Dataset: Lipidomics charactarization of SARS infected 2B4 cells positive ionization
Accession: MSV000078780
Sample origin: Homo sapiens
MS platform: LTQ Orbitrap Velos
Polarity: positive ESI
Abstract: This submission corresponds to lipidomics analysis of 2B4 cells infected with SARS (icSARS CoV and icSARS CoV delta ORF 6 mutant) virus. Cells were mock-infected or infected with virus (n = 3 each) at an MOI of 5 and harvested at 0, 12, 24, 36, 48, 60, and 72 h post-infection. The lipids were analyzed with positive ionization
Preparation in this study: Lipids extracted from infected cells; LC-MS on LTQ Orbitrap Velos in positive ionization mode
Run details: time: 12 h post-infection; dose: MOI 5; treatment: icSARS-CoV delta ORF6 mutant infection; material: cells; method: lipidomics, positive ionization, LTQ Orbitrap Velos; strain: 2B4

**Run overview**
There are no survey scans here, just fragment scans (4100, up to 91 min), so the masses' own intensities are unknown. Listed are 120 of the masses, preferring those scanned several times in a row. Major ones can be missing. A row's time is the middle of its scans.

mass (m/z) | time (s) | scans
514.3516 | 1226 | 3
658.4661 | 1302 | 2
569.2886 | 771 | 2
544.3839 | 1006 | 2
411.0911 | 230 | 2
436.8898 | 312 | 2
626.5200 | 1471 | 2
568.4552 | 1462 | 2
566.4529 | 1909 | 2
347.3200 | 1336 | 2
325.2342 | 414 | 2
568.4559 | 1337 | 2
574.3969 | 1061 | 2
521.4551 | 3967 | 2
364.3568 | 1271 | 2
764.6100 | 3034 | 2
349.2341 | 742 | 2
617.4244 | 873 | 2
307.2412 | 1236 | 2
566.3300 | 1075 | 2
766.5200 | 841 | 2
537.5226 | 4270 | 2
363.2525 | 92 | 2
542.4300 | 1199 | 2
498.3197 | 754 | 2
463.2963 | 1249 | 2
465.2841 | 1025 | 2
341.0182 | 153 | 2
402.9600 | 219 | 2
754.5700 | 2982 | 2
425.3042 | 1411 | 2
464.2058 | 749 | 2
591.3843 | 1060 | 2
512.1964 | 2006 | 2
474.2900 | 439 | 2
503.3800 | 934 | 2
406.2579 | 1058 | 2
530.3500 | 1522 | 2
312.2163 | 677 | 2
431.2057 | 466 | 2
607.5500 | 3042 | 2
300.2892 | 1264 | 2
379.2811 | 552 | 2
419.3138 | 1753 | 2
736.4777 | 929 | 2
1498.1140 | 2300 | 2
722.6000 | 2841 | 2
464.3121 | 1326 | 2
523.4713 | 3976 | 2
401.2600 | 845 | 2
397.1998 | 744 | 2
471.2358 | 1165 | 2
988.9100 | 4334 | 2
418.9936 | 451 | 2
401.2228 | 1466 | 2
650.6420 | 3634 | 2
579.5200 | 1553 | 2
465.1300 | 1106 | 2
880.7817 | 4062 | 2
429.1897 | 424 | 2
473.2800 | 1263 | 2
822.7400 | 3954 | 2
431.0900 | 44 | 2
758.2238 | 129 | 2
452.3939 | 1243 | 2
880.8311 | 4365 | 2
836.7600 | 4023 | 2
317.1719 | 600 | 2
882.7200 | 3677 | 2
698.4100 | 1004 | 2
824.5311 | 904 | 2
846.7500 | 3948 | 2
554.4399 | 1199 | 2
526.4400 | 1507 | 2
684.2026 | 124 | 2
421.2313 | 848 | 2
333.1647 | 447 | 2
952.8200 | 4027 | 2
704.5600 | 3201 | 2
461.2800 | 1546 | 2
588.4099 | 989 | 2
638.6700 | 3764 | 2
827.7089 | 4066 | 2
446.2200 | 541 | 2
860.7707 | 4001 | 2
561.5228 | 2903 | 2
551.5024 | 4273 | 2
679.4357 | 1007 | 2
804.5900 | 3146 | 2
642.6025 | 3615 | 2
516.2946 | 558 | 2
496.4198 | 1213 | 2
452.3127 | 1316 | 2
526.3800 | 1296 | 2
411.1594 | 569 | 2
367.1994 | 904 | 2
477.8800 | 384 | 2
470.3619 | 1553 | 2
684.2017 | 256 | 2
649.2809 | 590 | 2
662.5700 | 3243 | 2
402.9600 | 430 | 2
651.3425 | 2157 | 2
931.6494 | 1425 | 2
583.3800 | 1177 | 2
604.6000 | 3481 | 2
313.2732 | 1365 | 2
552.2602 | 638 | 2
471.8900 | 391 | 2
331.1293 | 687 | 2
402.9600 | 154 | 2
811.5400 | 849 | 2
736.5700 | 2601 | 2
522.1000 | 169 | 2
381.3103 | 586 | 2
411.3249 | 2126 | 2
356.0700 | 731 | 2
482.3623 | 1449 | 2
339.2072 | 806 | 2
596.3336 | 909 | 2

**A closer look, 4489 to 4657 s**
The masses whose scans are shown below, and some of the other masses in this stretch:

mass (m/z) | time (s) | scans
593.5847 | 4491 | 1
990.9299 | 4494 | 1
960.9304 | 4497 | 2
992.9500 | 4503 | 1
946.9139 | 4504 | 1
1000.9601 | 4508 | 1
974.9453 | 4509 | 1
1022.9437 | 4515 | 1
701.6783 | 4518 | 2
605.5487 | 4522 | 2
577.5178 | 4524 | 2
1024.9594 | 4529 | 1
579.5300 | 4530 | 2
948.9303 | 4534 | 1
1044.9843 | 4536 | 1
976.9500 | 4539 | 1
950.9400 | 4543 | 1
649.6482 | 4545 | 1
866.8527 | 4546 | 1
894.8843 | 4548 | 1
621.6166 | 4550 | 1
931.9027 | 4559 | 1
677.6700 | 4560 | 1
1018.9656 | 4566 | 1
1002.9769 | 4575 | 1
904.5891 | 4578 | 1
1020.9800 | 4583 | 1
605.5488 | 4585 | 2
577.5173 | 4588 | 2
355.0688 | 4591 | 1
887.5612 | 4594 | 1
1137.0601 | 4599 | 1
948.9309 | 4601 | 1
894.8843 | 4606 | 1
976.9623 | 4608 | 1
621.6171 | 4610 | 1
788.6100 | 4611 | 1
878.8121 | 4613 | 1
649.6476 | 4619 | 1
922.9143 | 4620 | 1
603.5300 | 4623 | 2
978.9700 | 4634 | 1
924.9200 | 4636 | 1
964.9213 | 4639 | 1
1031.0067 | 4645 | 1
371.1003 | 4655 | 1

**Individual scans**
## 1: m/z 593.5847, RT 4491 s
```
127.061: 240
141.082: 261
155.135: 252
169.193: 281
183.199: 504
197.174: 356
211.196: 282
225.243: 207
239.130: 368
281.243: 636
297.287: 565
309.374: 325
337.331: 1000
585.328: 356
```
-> Best ion formula, uncertain: C39H77O3+. A better scan would help confirm this. Some main peaks are unassigned, so the spectrum may be mixed.

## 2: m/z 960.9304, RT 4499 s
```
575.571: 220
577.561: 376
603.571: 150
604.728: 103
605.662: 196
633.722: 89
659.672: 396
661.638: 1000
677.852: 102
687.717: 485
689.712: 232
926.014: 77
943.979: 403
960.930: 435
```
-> Best ion formula, uncertain: C62H122NO5+.

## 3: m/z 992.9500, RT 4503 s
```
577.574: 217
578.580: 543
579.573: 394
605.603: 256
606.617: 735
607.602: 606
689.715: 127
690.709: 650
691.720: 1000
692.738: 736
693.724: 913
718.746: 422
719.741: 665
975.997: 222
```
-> Best ion formula, uncertain: C63H124NO6+. What was isolated is the M+2 isotope of that ion. (p = 0.67)

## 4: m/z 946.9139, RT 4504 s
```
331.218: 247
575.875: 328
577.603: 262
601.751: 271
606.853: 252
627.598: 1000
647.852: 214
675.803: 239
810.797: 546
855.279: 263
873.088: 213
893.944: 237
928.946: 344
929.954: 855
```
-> Best ion formula, uncertain: C61H120NO5+. A better scan would help confirm this.

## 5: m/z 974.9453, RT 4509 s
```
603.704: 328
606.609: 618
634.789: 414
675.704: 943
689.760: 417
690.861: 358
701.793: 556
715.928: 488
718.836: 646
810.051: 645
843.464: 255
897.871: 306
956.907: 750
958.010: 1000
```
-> Best ion formula, uncertain: C63H124NO5+.

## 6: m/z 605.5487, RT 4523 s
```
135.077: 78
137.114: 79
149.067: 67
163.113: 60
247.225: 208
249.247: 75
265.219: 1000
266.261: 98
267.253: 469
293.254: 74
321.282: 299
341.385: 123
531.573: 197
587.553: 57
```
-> The ion is C39H73O4+. A better scan would help confirm this.

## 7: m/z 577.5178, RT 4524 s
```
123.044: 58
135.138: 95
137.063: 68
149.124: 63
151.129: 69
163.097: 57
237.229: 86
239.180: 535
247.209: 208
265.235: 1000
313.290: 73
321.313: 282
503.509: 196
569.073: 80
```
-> The ion is C37H69O4+. A better scan would help confirm this.

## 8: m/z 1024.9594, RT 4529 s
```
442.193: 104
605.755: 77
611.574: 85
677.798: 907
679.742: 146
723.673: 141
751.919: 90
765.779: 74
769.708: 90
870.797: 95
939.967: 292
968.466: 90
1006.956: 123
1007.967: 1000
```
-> Ion C67H126NO5+, likely [M+H]+ of C67H125NO5; structure open.

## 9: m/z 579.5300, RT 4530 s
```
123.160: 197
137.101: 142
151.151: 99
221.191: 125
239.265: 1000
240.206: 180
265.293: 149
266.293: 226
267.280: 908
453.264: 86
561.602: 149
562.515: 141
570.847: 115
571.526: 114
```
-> The ion is C37H71O4+. A better scan would help confirm this.

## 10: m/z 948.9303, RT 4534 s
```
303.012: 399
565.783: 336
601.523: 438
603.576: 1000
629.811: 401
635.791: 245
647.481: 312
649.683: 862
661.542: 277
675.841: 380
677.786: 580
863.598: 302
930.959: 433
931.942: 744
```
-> Best ion formula, uncertain: C61H122NO5+.

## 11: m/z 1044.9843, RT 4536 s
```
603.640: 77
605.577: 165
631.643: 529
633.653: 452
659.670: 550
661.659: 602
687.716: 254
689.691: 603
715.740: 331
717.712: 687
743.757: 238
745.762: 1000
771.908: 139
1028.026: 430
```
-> Best ion formula, uncertain: C67H130NO6+. A better scan would help confirm this.

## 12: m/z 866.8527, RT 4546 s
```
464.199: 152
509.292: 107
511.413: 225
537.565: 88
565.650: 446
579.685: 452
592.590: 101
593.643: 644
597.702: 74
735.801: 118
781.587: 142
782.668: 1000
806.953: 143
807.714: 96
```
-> Best ion formula, uncertain: C55H112NO5+. A better scan would help confirm this.

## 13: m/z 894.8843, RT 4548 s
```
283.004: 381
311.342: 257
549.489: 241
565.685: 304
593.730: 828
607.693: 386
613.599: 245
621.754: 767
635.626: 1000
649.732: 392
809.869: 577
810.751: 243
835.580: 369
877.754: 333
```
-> Best ion formula, uncertain: C57H116NO5+. A better scan would help confirm this.

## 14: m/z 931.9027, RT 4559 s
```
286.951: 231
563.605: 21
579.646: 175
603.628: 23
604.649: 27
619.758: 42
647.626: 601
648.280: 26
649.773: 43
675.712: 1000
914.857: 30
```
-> Best ion formula, uncertain: C61H119O5+. A better scan would help confirm this. Some main peaks are unassigned, so the spectrum may be mixed.

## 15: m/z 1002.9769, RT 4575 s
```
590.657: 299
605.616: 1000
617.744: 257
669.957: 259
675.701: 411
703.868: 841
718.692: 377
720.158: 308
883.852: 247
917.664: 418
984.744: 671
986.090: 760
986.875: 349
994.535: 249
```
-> Best ion formula, uncertain: C65H128NO5+. A better scan would help confirm this.

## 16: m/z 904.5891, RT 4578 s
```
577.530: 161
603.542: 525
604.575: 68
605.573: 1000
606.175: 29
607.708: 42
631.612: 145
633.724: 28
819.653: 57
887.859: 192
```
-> Best ion formula, uncertain: C47H87NO13P+. A better scan would help confirm this. (p = 0.76).
Peak assignments:
m/z 577.530 C34H74O4P+

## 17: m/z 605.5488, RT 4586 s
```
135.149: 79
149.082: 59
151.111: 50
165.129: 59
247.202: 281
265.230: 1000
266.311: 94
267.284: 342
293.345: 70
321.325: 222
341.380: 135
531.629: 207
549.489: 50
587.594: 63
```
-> Best ion formula, uncertain: C39H73O4+. A better scan would help confirm this. Some main peaks are unassigned, so the spectrum may be mixed.

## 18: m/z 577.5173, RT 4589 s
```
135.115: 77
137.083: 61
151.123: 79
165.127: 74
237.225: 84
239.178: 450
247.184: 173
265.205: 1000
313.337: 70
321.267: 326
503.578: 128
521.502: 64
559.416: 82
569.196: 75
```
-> The ion is C37H69O4+. A better scan would help confirm this.

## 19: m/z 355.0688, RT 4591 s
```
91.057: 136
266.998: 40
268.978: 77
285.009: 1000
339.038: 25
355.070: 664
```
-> Reads as siloxane background ion. (p = 0.95)

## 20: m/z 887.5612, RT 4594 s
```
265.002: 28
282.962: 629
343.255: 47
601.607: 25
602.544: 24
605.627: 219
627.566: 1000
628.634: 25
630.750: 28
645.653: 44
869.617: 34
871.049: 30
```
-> A weak lead: PI 36:1, C45H85O13P, [M+Na]+. A better scan would help confirm this. (p = 0.65).
Peak assignments:
m/z 627.566 C40H76NaO3+

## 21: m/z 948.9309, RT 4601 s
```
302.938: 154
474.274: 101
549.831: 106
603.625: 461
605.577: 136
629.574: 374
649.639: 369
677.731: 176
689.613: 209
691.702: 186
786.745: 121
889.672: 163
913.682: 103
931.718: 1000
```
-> Best ion formula, uncertain: C61H122NO5+.

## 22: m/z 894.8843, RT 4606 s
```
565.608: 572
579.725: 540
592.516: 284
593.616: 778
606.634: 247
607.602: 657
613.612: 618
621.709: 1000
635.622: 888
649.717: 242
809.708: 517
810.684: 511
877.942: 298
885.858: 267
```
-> Best ion formula, uncertain: C57H116NO5+. A better scan would help confirm this.

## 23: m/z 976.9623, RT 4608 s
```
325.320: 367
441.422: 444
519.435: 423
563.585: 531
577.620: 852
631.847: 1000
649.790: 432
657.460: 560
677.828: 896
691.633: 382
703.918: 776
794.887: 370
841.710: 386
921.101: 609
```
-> Best ion formula, uncertain: C63H126NO5+. A better scan would help confirm this.

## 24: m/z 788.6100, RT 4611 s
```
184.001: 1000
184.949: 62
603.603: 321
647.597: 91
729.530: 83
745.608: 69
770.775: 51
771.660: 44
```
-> Best ion formula, uncertain: C44H87NO8P+. A better scan would help confirm this. (p = 0.51).
Peak assignments:
m/z 745.608 C43H86O7P+ (loss of HNCO)
m/z 647.597 C42H79O4+
m/z 184.001 C3H7NO6P+

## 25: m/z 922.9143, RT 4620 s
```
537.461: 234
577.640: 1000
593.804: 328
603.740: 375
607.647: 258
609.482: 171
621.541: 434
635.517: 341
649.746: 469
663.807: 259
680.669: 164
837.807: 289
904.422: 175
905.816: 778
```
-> Best ion formula, uncertain: C59H120NO5+. A better scan would help confirm this.

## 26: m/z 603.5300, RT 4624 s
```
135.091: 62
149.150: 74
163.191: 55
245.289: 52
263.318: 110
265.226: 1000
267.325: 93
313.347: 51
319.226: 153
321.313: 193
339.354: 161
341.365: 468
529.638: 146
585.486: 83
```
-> The ion is C39H71O4+. A better scan would help confirm this.

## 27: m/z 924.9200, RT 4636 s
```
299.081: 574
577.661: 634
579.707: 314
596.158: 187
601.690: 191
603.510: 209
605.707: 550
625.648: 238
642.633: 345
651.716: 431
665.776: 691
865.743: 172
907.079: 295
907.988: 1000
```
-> Best ion formula, uncertain: C59H120NO5+. What was isolated is the M+2 isotope of that ion.

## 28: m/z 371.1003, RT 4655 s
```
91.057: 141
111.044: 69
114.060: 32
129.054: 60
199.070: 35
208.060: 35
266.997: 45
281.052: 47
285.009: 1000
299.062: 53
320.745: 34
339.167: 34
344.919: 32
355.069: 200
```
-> Fragments with one fitting formula: 129.054 C6H9O3+, 111.044 C6H7O2+.

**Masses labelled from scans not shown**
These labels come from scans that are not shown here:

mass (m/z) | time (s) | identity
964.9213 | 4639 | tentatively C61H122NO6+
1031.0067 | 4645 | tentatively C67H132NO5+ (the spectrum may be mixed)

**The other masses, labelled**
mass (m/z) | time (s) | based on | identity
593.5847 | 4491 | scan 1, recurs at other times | tentatively C39H77O3+ (the spectrum may be mixed) (perhaps background, or a peak's tail)
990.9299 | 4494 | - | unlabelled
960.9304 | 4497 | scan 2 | tentatively C62H122NO5+
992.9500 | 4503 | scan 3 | perhaps an isotope peak of C63H124NO6+
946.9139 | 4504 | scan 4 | tentatively C61H120NO5+
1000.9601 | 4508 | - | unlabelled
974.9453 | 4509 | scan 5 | tentatively C63H124NO5+
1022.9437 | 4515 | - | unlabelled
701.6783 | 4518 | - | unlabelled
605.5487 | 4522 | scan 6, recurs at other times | probably C39H73O4+ (perhaps background, or a peak's tail)
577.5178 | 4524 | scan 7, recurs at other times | probably C37H69O4+ (perhaps background, or a peak's tail)
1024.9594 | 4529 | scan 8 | probably C67H125NO5 [M+H]+
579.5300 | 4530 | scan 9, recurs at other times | probably C37H71O4+ (perhaps background, or a peak's tail)
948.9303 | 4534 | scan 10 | tentatively C61H122NO5+
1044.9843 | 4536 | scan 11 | tentatively C67H130NO6+
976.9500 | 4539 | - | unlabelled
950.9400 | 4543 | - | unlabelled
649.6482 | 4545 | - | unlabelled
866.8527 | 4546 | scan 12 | tentatively C55H112NO5+
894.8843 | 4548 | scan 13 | tentatively C57H116NO5+
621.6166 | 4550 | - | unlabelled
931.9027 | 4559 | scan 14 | tentatively C61H119O5+ (the spectrum may be mixed)
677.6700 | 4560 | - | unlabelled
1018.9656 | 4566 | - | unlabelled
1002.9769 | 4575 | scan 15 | tentatively C65H128NO5+
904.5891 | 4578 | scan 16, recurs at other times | tentatively C47H87NO13P+ (perhaps background, or a peak's tail)
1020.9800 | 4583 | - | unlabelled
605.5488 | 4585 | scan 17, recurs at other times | tentatively C39H73O4+ (the spectrum may be mixed) (perhaps background, or a peak's tail)
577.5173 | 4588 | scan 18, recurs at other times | probably C37H69O4+ (perhaps background, or a peak's tail)
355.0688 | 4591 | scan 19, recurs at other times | probably a siloxane background ion (perhaps background, or a peak's tail)
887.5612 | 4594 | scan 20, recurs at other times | tentatively PI 36:1, C45H85O13P [M+Na]+ (perhaps background, or a peak's tail)
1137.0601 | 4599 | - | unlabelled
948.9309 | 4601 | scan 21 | tentatively C61H122NO5+
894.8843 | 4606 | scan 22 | tentatively C57H116NO5+
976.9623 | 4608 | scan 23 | tentatively C63H126NO5+
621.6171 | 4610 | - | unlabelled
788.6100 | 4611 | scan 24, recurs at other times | tentatively C44H87NO8P+ (perhaps background, or a peak's tail)
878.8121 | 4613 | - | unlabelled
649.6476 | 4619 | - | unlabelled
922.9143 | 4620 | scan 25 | tentatively C59H120NO5+
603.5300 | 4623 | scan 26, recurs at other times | probably C39H71O4+ (perhaps background, or a peak's tail)
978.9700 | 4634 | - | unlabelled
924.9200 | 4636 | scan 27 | perhaps an isotope peak of C59H120NO5+
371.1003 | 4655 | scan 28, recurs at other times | unlabelled (perhaps background, or a peak's tail)